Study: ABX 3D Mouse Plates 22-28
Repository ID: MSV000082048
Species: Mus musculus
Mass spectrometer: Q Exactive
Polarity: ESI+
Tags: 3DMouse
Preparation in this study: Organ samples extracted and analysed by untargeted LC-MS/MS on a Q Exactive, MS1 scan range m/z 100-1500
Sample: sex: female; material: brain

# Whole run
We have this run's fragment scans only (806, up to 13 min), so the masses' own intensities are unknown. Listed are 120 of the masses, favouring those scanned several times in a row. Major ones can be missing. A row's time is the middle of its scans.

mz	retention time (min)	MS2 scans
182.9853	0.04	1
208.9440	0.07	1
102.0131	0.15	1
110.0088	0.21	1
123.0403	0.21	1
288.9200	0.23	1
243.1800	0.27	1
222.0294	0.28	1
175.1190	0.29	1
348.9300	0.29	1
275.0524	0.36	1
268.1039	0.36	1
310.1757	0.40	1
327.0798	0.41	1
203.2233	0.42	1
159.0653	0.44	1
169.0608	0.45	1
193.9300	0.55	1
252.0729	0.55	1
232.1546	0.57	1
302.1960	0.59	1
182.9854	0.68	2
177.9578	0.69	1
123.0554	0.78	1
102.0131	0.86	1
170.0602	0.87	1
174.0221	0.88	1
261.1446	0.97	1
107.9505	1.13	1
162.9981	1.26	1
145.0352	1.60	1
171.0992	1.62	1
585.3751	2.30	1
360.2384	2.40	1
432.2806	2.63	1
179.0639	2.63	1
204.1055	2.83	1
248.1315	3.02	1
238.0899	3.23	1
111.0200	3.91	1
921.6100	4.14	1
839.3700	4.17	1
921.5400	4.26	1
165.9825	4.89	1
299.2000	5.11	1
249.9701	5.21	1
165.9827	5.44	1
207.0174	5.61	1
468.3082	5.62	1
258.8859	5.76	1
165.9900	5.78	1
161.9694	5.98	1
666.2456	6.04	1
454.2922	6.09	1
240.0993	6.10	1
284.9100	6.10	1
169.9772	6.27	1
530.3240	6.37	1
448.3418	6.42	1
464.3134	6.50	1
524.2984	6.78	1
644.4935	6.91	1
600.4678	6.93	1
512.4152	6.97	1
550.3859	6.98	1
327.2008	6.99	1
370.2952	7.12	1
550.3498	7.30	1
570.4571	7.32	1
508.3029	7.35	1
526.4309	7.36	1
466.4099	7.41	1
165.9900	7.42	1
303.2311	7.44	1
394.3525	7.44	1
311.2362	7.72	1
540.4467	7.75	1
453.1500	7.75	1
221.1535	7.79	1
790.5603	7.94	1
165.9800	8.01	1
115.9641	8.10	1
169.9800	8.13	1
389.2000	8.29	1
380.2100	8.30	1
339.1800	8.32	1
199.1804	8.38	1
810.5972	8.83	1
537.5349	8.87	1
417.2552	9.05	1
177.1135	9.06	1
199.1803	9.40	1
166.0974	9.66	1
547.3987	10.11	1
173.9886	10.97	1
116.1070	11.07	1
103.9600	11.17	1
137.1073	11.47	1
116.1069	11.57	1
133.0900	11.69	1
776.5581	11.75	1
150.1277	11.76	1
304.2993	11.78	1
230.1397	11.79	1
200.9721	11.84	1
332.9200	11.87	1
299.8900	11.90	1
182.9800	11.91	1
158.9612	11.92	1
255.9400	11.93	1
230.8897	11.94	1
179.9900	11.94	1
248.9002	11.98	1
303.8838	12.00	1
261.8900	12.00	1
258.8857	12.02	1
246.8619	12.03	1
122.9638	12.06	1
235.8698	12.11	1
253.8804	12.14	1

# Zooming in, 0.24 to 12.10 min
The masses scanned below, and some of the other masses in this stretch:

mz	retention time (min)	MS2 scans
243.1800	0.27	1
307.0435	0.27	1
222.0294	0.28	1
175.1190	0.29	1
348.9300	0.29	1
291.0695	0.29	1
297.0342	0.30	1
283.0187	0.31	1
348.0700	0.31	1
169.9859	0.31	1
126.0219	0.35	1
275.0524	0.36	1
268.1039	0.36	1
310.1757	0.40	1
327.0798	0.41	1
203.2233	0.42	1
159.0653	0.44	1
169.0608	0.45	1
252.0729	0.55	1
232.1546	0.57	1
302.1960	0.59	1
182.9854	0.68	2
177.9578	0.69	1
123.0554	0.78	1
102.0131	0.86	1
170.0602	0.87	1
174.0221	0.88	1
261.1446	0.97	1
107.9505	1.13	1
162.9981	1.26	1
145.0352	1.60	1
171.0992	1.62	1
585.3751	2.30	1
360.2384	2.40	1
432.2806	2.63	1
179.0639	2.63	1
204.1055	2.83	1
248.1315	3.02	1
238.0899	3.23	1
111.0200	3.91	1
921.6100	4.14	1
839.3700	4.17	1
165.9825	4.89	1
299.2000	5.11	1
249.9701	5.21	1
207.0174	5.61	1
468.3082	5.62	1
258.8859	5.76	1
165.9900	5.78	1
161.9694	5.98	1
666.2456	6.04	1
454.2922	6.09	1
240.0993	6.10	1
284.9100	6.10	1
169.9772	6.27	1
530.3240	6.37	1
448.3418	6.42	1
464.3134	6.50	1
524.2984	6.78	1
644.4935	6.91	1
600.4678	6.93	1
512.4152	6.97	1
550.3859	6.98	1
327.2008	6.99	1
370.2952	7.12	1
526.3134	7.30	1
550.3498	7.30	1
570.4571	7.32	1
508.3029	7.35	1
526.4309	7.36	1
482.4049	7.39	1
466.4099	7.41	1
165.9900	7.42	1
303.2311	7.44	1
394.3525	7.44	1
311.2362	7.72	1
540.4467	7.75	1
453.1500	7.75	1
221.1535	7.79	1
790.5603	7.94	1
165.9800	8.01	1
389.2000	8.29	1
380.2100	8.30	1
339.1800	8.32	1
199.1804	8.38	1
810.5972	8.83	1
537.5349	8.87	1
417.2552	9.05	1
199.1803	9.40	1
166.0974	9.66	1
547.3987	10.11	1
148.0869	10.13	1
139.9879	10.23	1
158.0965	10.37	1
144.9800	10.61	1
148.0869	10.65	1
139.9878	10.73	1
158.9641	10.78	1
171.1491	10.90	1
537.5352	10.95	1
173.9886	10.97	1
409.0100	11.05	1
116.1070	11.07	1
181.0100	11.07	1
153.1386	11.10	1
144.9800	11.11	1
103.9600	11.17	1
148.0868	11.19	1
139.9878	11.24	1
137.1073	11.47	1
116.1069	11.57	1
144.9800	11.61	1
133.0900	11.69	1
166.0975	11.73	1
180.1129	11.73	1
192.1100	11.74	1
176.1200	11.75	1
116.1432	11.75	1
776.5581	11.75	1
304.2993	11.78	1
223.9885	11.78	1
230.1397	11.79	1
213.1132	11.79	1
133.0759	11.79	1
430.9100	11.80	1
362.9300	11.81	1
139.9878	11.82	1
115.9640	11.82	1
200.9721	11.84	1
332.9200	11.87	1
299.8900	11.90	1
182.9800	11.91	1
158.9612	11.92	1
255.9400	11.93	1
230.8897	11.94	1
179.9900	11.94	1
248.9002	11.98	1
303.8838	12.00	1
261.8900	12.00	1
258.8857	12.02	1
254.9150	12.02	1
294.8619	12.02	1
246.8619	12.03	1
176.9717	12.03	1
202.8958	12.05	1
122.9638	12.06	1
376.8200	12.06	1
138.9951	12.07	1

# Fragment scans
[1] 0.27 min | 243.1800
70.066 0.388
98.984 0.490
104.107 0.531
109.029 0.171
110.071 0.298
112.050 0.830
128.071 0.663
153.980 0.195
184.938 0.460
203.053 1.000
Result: Small ions: 128.071 C6H10NO2+, 112.050 C4H6N3O+, 110.071 C5H8N3+, 104.107 C5H14NO+. Often a marker: 110.071 (histidine immonium), 104.107 (choline); isomers are possible.

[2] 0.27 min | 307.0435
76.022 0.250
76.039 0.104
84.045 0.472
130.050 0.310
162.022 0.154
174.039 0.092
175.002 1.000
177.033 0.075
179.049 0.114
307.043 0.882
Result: Losses from the precursor: C5H8O4 to 175.002. [M+K]+ of C10H12N4O5, probably Inosine, O=c1nc[nH]c2c1ncn2C1OC(CO)C(O)C1O. This ion alone may not settle the call. Confidence 0.71.

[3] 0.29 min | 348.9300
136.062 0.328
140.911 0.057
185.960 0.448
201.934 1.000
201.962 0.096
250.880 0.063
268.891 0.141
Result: Likely inorganic or metal-containing ion. Confidence 0.80.

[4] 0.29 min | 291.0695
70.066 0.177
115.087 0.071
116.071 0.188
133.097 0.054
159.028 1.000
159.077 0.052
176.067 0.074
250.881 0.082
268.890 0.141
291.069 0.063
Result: Appears at about the same time as scan 2, and the two masses fit one molecule, C10H12N4O5, as [M+K]+ there and [M+Na]+ here. Losses from the precursor: C5H8O4 to 159.028. [M+Na]+ of C10H12N4O5; a weak lead is Inosine, O=c1nc[nH]c2c1ncn2C1OC(CO)C(O)C1O or something close to it. Confidence 0.61. Likely class: Purine nucleosides.
Ranked candidates for C10H12N4O5 [M+Na]+:
- 42% Inosine, O=c1nc[nH]c2c1ncn2C1OC(CO)C(O)C1O
- 4% O=C1N=CN=C2C1C=NN2C1OC(CO)C(O)C1O
- 3% 2-(hydroxymethyl)-5-(7H-purin-6-yloxy)oxolane-3,4-diol, OCC1OC(Oc2ncnc3nc[nH]c23)C(O)C1O
- 51% other

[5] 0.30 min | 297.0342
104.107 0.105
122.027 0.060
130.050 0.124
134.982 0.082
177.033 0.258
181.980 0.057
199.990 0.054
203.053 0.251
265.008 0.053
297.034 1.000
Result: Losses from the precursor: CH4O to 265.008, C6H10O5 to 134.982. Composition C7H15NaO9P+; not identified further. This ion alone may not settle the call.

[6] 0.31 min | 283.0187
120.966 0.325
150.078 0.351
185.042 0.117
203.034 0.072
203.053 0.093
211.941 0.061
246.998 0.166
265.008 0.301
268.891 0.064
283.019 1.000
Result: Losses from the precursor: H2O to 265.008, 2 H2O to 246.998, H3PO4 to 185.042, C6H10O5 to 120.966. Likely formula C6H13O9P ([M+Na]+, ion C6H13NaO9P+).

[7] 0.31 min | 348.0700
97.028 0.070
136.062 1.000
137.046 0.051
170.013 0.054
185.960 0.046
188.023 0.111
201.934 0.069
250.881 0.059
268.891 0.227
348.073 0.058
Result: Tentatively adenosine 5'-monophosphate, Nc1ncnc2c1ncn2C1OC(COP(=O)(O)O)C(O)C1O (C10H14N5O7P, [M+H]+). Confidence 0.61. Likely class: Purine nucleotides.
Ranked candidates for C10H14N5O7P [M+H]+:
- 61% adenosine 5'-monophosphate, Nc1ncnc2c1ncn2C1OC(COP(=O)(O)O)C(O)C1O
- 5% 7-(5-O-phosphono-ribofuranosyl)-7H-purin-2-amine, N=c1nc2ncn(C3OC(COP(=O)(O)O)C(O)C3O)c2c[nH]1
- 4% Alpha-adenosine monophosphate, Nc1ncnc2ncn(C3OC(COP(=O)(O)O)C(O)C3O)c12
- 3% 2'-Adenylic acid, Nc1ncnc2c1ncn2C1OC(CO)C(O)C1OP(=O)(O)O
- 27% other

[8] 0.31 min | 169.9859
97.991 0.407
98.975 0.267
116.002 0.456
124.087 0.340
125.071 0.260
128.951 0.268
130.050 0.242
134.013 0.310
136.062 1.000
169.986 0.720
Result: Likely inorganic or metal-containing ion. This scan alone may not settle the call. Confidence 0.78.

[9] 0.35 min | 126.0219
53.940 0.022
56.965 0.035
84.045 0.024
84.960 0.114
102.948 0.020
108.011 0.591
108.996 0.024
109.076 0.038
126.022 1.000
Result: Taurine, NCCS(=O)(=O)O; C2H7NO3S, [M+H]+. No standard was run. Confidence 0.95. Likely class: Organic sulfonic acids and derivatives.
Ranked candidates for C2H7NO3S [M+H]+:
- 95% Taurine, NCCS(=O)(=O)O
- 5% other

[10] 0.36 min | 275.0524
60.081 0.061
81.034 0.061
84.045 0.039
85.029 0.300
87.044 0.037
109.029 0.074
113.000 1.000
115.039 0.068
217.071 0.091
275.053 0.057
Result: Losses from the precursor: C6H10O5 to 113.000. Tentatively COP(=O)(O)OC1C(O)C(O)C(O)C(O)C1O (C7H15O9P, [M+H]+). Confidence 0.62.
Ranked candidates for C7H15O9P [M+H]+:
- 62% COP(=O)(O)OC1C(O)C(O)C(O)C(O)C1O
- 38% other

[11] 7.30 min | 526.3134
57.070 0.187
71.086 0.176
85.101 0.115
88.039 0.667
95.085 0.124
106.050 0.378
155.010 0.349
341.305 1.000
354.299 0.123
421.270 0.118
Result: Tentatively the lipid LPS 18:0 (C24H48NO9P, [M+H]+). Confidence 0.69.

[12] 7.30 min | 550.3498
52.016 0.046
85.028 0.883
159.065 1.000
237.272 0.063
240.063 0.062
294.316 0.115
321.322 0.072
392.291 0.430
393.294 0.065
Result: Tentatively the lipid PE O-22:2;O (C27H52NO8P, [M+H]+). Confidence 0.84.

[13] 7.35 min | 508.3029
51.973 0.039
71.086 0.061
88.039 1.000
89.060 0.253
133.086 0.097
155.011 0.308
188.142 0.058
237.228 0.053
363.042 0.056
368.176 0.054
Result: Elutes with scan 11, and together they fit one molecule, C24H48NO9P, as [M+H]+ there and [M+H-H2O]+ here. The ion is then C24H47NO8P+.

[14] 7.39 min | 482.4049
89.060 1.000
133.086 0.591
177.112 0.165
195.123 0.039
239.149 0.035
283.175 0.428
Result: Likely formula C25H52O7 ([M+NH4]+, ion C25H56NO7+). Confidence 0.89.
Ranked candidates for C25H52O7 [M+NH4]+:
- 27% CCCCCCCCCCCCCOCCOCCOCCOCCOCCOCCO
- 8% CCCCCCCCCCCC(C)OCCOCCOCCOCCOCCOCCO (in silico)
- 65% other

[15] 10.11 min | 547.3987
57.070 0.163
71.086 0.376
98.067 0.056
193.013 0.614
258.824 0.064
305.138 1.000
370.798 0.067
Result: Likely formula C33H54O6 ([M+H]+, ion C33H55O6+). Confidence 0.99.

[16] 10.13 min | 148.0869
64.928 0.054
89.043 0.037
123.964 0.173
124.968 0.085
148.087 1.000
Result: Best ion formula, uncertain: C8H10N3+. This scan alone may not settle the call.

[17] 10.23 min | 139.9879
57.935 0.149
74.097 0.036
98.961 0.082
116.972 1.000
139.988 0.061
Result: Likely nickel adduct ion: NiC4H6N2+. Confidence 0.60.

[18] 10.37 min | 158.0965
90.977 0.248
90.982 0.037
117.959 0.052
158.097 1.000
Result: Likely inorganic or metal-containing ion. This scan alone may not settle the call. Confidence 0.78.

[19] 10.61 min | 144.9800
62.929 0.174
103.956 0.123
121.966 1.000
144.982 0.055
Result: Likely inorganic or metal-containing ion. This scan alone may not settle the call. Confidence 0.78.

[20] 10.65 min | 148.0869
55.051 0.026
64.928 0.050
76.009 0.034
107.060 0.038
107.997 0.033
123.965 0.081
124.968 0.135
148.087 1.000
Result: Best ion formula, uncertain: C8H10N3+.

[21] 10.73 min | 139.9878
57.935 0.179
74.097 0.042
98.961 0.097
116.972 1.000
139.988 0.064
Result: Likely inorganic or metal-containing ion. Confidence 0.80.

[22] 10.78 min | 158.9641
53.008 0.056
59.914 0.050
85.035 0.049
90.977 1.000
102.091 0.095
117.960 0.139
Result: Likely salt cluster ion. Confidence 0.80.

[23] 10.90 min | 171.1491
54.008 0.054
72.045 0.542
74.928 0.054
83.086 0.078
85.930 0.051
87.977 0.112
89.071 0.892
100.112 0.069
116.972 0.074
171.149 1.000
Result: Likely formula C9H18N2O ([M+H]+, ion C9H19N2O+). Confidence 0.88.
Ranked candidates for C9H18N2O [M+H]+:
- 19% 3-Cyclohexyl-1,1-dimethylurea, CN(C)C(=O)NC1CCCCC1
- 81% other

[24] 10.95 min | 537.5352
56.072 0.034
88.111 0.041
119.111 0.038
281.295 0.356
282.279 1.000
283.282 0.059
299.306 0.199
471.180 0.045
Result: [M+H]+ of C34H68N2O2; a weak lead is N-[2-(hexadecanoylamino)ethyl]hexadecanamide, CCCCCCCCCCCCCCCC(=O)NCCNC(=O)CCCCCCCCCCCCCCC or something close to it. Confidence 0.68. Likely class: Fatty Acyls.

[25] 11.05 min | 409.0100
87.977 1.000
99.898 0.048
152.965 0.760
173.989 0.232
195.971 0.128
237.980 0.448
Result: Likely inorganic or metal-containing ion. Confidence 0.80.

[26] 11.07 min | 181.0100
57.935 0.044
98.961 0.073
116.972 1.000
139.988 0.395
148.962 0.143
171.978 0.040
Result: Likely inorganic or metal-containing ion. Confidence 0.80.

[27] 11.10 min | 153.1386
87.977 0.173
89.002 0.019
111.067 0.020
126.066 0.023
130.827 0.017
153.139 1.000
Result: Best ion formula, uncertain: C9H17N2+. This scan alone may not settle the call.

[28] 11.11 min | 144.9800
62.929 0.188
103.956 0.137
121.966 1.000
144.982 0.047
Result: Likely inorganic or metal-containing ion. This scan alone may not settle the call. Confidence 0.78.

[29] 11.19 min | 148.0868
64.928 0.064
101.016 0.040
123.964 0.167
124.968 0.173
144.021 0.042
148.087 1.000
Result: Composition C8H10N3+; not identified further. This scan alone may not settle the call.

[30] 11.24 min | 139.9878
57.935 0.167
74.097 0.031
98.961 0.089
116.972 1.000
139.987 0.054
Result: Likely inorganic or metal-containing ion. Confidence 0.80.

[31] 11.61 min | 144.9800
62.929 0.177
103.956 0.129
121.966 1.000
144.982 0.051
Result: Likely inorganic or metal-containing ion. This scan alone may not settle the call. Confidence 0.78.

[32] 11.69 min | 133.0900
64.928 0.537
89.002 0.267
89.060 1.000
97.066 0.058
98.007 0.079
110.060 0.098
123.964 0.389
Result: No annotation.

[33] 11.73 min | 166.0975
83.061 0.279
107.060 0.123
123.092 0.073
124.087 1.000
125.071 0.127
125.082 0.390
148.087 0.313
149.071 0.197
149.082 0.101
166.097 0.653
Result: Losses from the precursor: NH3 to 149.071, H2O to 148.087, C2H2O to 124.087. Likely formula C8H11N3O ([M+H]+, ion C8H12N3O+). Confidence 0.87.
Ranked candidates for C8H11N3O [M+H]+:
- 9% N-(2,5-dimethylpyrimidin-4-yl)acetamide, CC(=O)Nc1nc(C)ncc1C (in silico)
- 4% CC(=O)Nc1cnc(C)nc1C (in silico)
- 4% CC(=O)Nc1nc(C)cnc1C (in silico)
- 83% other

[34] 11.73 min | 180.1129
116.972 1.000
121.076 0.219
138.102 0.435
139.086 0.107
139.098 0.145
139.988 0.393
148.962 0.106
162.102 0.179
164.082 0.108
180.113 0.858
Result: Losses from the precursor: H2O to 162.102, C2H2O to 138.102. Best ion formula, uncertain: C9H14N3O+.

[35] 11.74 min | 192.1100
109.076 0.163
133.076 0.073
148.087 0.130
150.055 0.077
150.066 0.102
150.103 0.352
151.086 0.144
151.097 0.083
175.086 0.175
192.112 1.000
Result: Small ions: 150.103 C8H12N3+, 109.076 C6H9N2+.

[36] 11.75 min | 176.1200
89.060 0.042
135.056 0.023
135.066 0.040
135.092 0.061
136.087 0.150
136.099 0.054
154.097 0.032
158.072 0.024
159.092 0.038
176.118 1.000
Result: Best ion formula, uncertain: C10H14N3+. Confidence 0.89.

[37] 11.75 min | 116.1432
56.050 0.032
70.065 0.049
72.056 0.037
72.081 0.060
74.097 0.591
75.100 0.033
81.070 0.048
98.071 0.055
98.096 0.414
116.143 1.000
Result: Losses from the precursor: C3H6 to 74.097. Likely formula C7H17N ([M+H]+, ion C7H18N+). Confidence 0.90. Likely class: Organonitrogen compounds. This scan alone may not settle the call.

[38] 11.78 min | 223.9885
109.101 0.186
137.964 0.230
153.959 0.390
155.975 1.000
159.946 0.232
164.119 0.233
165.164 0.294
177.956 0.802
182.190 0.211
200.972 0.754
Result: Likely inorganic or metal-containing ion. Confidence 0.80.

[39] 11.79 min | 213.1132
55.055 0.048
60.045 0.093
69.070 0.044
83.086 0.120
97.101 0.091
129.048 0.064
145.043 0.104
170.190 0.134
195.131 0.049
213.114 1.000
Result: Composition C12H13N4+; not identified further. This ion alone may not settle the call.

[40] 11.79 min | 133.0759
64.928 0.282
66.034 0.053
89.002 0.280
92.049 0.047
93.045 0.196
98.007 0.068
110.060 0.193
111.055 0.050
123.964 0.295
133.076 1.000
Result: Composition C8H9N2+; not identified further. May be an in-source fragment.

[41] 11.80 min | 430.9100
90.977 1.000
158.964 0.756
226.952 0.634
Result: Likely salt cluster ion. Confidence 0.80.

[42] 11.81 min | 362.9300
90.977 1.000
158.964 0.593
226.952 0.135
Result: Likely salt cluster ion. Confidence 0.97.

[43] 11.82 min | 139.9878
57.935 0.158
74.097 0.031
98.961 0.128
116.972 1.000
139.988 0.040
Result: Likely inorganic or metal-containing ion. This scan alone may not settle the call. Confidence 0.78.

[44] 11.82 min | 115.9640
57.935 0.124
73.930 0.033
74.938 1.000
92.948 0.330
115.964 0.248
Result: Likely inorganic or metal-containing ion. Confidence 0.80.

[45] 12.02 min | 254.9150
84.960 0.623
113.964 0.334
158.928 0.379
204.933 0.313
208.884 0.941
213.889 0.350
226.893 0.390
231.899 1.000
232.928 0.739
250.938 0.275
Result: Likely inorganic or metal-containing ion. Confidence 0.80.

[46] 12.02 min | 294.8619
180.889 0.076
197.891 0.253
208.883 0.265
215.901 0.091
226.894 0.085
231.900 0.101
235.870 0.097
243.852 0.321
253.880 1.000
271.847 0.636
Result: Likely inorganic or metal-containing ion. Confidence 0.80.

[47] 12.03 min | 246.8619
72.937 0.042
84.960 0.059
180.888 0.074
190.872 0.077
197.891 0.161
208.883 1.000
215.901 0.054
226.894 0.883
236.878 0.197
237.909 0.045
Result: Likely inorganic or metal-containing ion. Confidence 0.80.

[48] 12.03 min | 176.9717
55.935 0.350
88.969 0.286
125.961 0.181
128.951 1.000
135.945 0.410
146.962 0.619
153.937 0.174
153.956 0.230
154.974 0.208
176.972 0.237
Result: Likely inorganic or metal-containing ion. Confidence 0.80.

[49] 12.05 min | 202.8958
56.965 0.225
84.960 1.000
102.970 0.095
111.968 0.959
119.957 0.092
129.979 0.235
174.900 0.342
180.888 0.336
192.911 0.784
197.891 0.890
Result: Likely inorganic or metal-containing ion. Confidence 0.80.

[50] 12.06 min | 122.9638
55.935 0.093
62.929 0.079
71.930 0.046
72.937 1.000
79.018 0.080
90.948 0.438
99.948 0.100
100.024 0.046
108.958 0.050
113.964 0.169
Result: Likely inorganic or metal-containing ion. Confidence 0.80.

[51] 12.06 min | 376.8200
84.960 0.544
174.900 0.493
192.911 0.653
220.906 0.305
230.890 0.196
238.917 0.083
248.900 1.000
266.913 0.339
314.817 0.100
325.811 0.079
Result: Likely inorganic or metal-containing ion. Confidence 0.80.

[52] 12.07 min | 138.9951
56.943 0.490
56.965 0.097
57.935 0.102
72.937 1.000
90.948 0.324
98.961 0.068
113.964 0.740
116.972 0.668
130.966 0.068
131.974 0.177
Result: Likely inorganic or metal-containing ion. Confidence 0.80.

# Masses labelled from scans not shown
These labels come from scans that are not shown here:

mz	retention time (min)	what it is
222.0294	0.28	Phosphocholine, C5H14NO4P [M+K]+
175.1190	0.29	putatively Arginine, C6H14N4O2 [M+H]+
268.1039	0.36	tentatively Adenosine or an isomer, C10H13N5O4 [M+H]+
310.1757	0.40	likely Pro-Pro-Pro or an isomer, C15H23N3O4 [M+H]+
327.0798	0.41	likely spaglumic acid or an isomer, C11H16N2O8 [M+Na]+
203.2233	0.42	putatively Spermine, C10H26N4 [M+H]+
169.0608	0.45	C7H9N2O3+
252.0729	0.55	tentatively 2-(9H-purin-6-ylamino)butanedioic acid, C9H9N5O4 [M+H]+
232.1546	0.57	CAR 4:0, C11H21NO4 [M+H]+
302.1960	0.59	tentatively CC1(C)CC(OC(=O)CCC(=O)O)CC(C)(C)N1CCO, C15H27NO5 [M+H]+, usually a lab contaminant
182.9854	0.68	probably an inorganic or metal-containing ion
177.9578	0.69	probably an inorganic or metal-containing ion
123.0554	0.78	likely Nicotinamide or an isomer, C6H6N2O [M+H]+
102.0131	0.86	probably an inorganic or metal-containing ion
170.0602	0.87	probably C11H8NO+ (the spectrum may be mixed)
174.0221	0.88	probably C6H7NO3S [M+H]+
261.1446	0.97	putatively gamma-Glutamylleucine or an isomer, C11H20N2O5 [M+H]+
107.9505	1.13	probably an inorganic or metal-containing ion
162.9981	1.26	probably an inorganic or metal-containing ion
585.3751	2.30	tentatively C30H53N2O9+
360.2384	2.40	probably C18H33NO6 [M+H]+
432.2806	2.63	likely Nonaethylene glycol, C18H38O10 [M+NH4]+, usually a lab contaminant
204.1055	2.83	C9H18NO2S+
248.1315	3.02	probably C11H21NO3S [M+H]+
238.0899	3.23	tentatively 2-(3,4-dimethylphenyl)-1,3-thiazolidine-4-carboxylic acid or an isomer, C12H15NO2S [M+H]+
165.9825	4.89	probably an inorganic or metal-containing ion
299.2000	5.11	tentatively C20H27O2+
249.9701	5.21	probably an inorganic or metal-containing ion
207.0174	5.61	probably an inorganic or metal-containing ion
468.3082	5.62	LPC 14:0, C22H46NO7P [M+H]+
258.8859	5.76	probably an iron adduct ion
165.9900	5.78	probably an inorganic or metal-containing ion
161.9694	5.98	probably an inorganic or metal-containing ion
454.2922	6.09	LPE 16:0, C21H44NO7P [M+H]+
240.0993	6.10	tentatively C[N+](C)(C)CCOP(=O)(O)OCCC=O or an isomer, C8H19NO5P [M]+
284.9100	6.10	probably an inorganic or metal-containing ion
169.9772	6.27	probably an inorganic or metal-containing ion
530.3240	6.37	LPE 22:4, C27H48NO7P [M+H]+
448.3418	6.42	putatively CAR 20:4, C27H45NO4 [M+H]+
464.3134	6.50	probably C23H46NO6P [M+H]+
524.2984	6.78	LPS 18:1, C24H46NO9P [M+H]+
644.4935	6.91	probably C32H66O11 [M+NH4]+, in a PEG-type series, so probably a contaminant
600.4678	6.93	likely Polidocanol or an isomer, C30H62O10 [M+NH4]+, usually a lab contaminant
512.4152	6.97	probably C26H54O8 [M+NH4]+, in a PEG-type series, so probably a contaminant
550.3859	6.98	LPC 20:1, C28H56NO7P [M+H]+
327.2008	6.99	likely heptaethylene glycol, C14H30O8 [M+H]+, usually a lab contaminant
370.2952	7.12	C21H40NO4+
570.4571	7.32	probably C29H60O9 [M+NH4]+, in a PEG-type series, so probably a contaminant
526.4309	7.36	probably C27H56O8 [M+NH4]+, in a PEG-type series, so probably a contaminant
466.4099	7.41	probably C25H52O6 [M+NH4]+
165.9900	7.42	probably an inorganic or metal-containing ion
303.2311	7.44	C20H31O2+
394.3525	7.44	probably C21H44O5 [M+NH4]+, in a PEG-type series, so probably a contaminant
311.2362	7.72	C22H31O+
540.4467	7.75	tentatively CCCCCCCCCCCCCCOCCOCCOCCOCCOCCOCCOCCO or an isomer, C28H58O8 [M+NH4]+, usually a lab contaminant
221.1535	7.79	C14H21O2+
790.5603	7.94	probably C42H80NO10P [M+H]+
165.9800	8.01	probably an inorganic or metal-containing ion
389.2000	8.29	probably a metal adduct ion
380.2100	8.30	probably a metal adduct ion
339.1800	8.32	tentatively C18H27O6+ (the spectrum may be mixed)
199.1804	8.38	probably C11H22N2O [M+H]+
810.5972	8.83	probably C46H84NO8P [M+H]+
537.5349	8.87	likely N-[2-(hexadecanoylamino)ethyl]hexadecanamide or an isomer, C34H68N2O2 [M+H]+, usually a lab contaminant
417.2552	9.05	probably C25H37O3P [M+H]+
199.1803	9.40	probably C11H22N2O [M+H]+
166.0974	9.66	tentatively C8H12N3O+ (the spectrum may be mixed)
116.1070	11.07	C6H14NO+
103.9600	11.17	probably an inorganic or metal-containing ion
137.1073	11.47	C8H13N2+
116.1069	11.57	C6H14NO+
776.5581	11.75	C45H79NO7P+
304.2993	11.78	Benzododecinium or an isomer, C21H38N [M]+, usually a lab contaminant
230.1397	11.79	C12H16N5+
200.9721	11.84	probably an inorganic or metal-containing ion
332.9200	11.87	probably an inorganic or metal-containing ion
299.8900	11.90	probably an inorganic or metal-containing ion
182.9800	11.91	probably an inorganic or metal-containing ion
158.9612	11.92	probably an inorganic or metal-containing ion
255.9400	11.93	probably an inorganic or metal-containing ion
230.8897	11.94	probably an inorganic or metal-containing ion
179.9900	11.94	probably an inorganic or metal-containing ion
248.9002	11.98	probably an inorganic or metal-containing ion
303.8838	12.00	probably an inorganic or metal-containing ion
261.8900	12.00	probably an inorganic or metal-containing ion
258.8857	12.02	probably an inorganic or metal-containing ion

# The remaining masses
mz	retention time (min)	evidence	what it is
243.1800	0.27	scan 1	unknown
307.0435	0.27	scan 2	likely Inosine, C10H12N4O5 [M+K]+
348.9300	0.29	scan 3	probably an inorganic or metal-containing ion
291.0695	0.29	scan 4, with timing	probably [M+Na]+ of the molecule that gives 307.0435 (likely Inosine)
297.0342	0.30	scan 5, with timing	probably [M+Na]+ of the molecule that gives 275.0524 (tentatively COP(=O)(O)OC1C(O)C(O)C(O)C(O)C1O)
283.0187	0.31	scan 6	probably C6H13O9P [M+Na]+
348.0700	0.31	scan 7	tentatively adenosine 5'-monophosphate, C10H14N5O7P [M+H]+
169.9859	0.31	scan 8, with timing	probably [M+2Na-H]+ of the molecule that gives 126.0219 (Taurine)
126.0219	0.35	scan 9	Taurine, C2H7NO3S [M+H]+
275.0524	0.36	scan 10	tentatively COP(=O)(O)OC1C(O)C(O)C(O)C(O)C1O, C7H15O9P [M+H]+
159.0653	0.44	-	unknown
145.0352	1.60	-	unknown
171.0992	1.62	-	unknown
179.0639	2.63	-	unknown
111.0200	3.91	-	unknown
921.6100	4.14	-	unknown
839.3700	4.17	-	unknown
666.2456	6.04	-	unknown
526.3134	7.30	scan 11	tentatively LPS 18:0, C24H48NO9P [M+H]+
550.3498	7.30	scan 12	tentatively PE O-22:2;O, C27H52NO8P [M+H]+
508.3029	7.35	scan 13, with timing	probably [M+H-H2O]+ of the molecule that gives 526.3134 (tentatively LPS 18:0)
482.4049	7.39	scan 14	probably C25H52O7 [M+NH4]+, in a PEG-type series, so probably a contaminant
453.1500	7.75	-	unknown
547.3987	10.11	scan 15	probably C33H54O6 [M+H]+
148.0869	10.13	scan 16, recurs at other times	tentatively C8H10N3+ (perhaps background, or a peak's tail)
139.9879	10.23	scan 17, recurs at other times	probably a nickel adduct ion (perhaps background, or a peak's tail)
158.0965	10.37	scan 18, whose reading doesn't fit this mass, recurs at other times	unknown (perhaps background, or a peak's tail)
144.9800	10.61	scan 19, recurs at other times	probably an inorganic or metal-containing ion (perhaps background, or a peak's tail)
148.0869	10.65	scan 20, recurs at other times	tentatively C8H10N3+ (perhaps background, or a peak's tail)
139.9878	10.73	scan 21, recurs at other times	probably an inorganic or metal-containing ion (perhaps background, or a peak's tail)
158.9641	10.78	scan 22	probably a salt cluster ion
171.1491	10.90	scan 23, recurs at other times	probably C9H18N2O [M+H]+ (perhaps background, or a peak's tail)
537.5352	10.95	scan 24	tentatively N-[2-(hexadecanoylamino)ethyl]hexadecanamide or an isomer, C34H68N2O2 [M+H]+, usually a lab contaminant
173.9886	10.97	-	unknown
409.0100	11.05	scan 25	probably an inorganic or metal-containing ion
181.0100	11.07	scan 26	probably an inorganic or metal-containing ion
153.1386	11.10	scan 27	tentatively C9H17N2+
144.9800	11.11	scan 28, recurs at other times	probably an inorganic or metal-containing ion (perhaps background, or a peak's tail)
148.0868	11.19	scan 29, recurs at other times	probably C8H10N3+ (perhaps background, or a peak's tail)
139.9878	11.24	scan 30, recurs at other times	probably an inorganic or metal-containing ion (perhaps background, or a peak's tail)
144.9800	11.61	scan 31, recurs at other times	probably an inorganic or metal-containing ion (perhaps background, or a peak's tail)
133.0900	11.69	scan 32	unknown
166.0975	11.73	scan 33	probably C8H11N3O [M+H]+
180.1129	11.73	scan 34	tentatively C9H14N3O+
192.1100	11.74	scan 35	unknown
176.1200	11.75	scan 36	tentatively C10H14N3+
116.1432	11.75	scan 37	probably C7H17N [M+H]+
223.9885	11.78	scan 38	probably an inorganic or metal-containing ion
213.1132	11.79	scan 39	probably C12H13N4+
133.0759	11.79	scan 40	probably C8H9N2+
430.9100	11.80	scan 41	probably a salt cluster ion
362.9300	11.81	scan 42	probably a salt cluster ion
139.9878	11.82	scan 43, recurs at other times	probably an inorganic or metal-containing ion (perhaps background, or a peak's tail)
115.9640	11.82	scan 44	probably an inorganic or metal-containing ion
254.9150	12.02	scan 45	probably an inorganic or metal-containing ion
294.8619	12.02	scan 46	probably an inorganic or metal-containing ion
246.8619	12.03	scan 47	probably an inorganic or metal-containing ion
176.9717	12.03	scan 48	probably an inorganic or metal-containing ion
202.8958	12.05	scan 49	probably an inorganic or metal-containing ion
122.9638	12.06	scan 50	probably an inorganic or metal-containing ion
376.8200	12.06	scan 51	probably an inorganic or metal-containing ion
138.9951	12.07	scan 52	probably an inorganic or metal-containing ion

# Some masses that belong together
- At 0.27 min, 2 masses probably come from one molecule, likely Inosine (C10H12N4O5): 307.0435 [M+K]+ and 291.0695 [M+Na]+.
- At 0.35 min, 2 masses probably come from one molecule, Taurine (C2H7NO3S): 126.0219 [M+H]+ and 169.9859 [M+2Na-H]+.
- At 0.36 min, 2 masses probably come from one molecule, tentatively COP(=O)(O)OC1C(O)C(O)C(O)C(O)C1O (C7H15O9P): 275.0524 [M+H]+ and 297.0342 [M+Na]+.
- At 7.30 min, 2 masses probably come from one molecule, tentatively LPS 18:0 (C24H48NO9P): 526.3134 [M+H]+ and 508.3029 [M+H-H2O]+.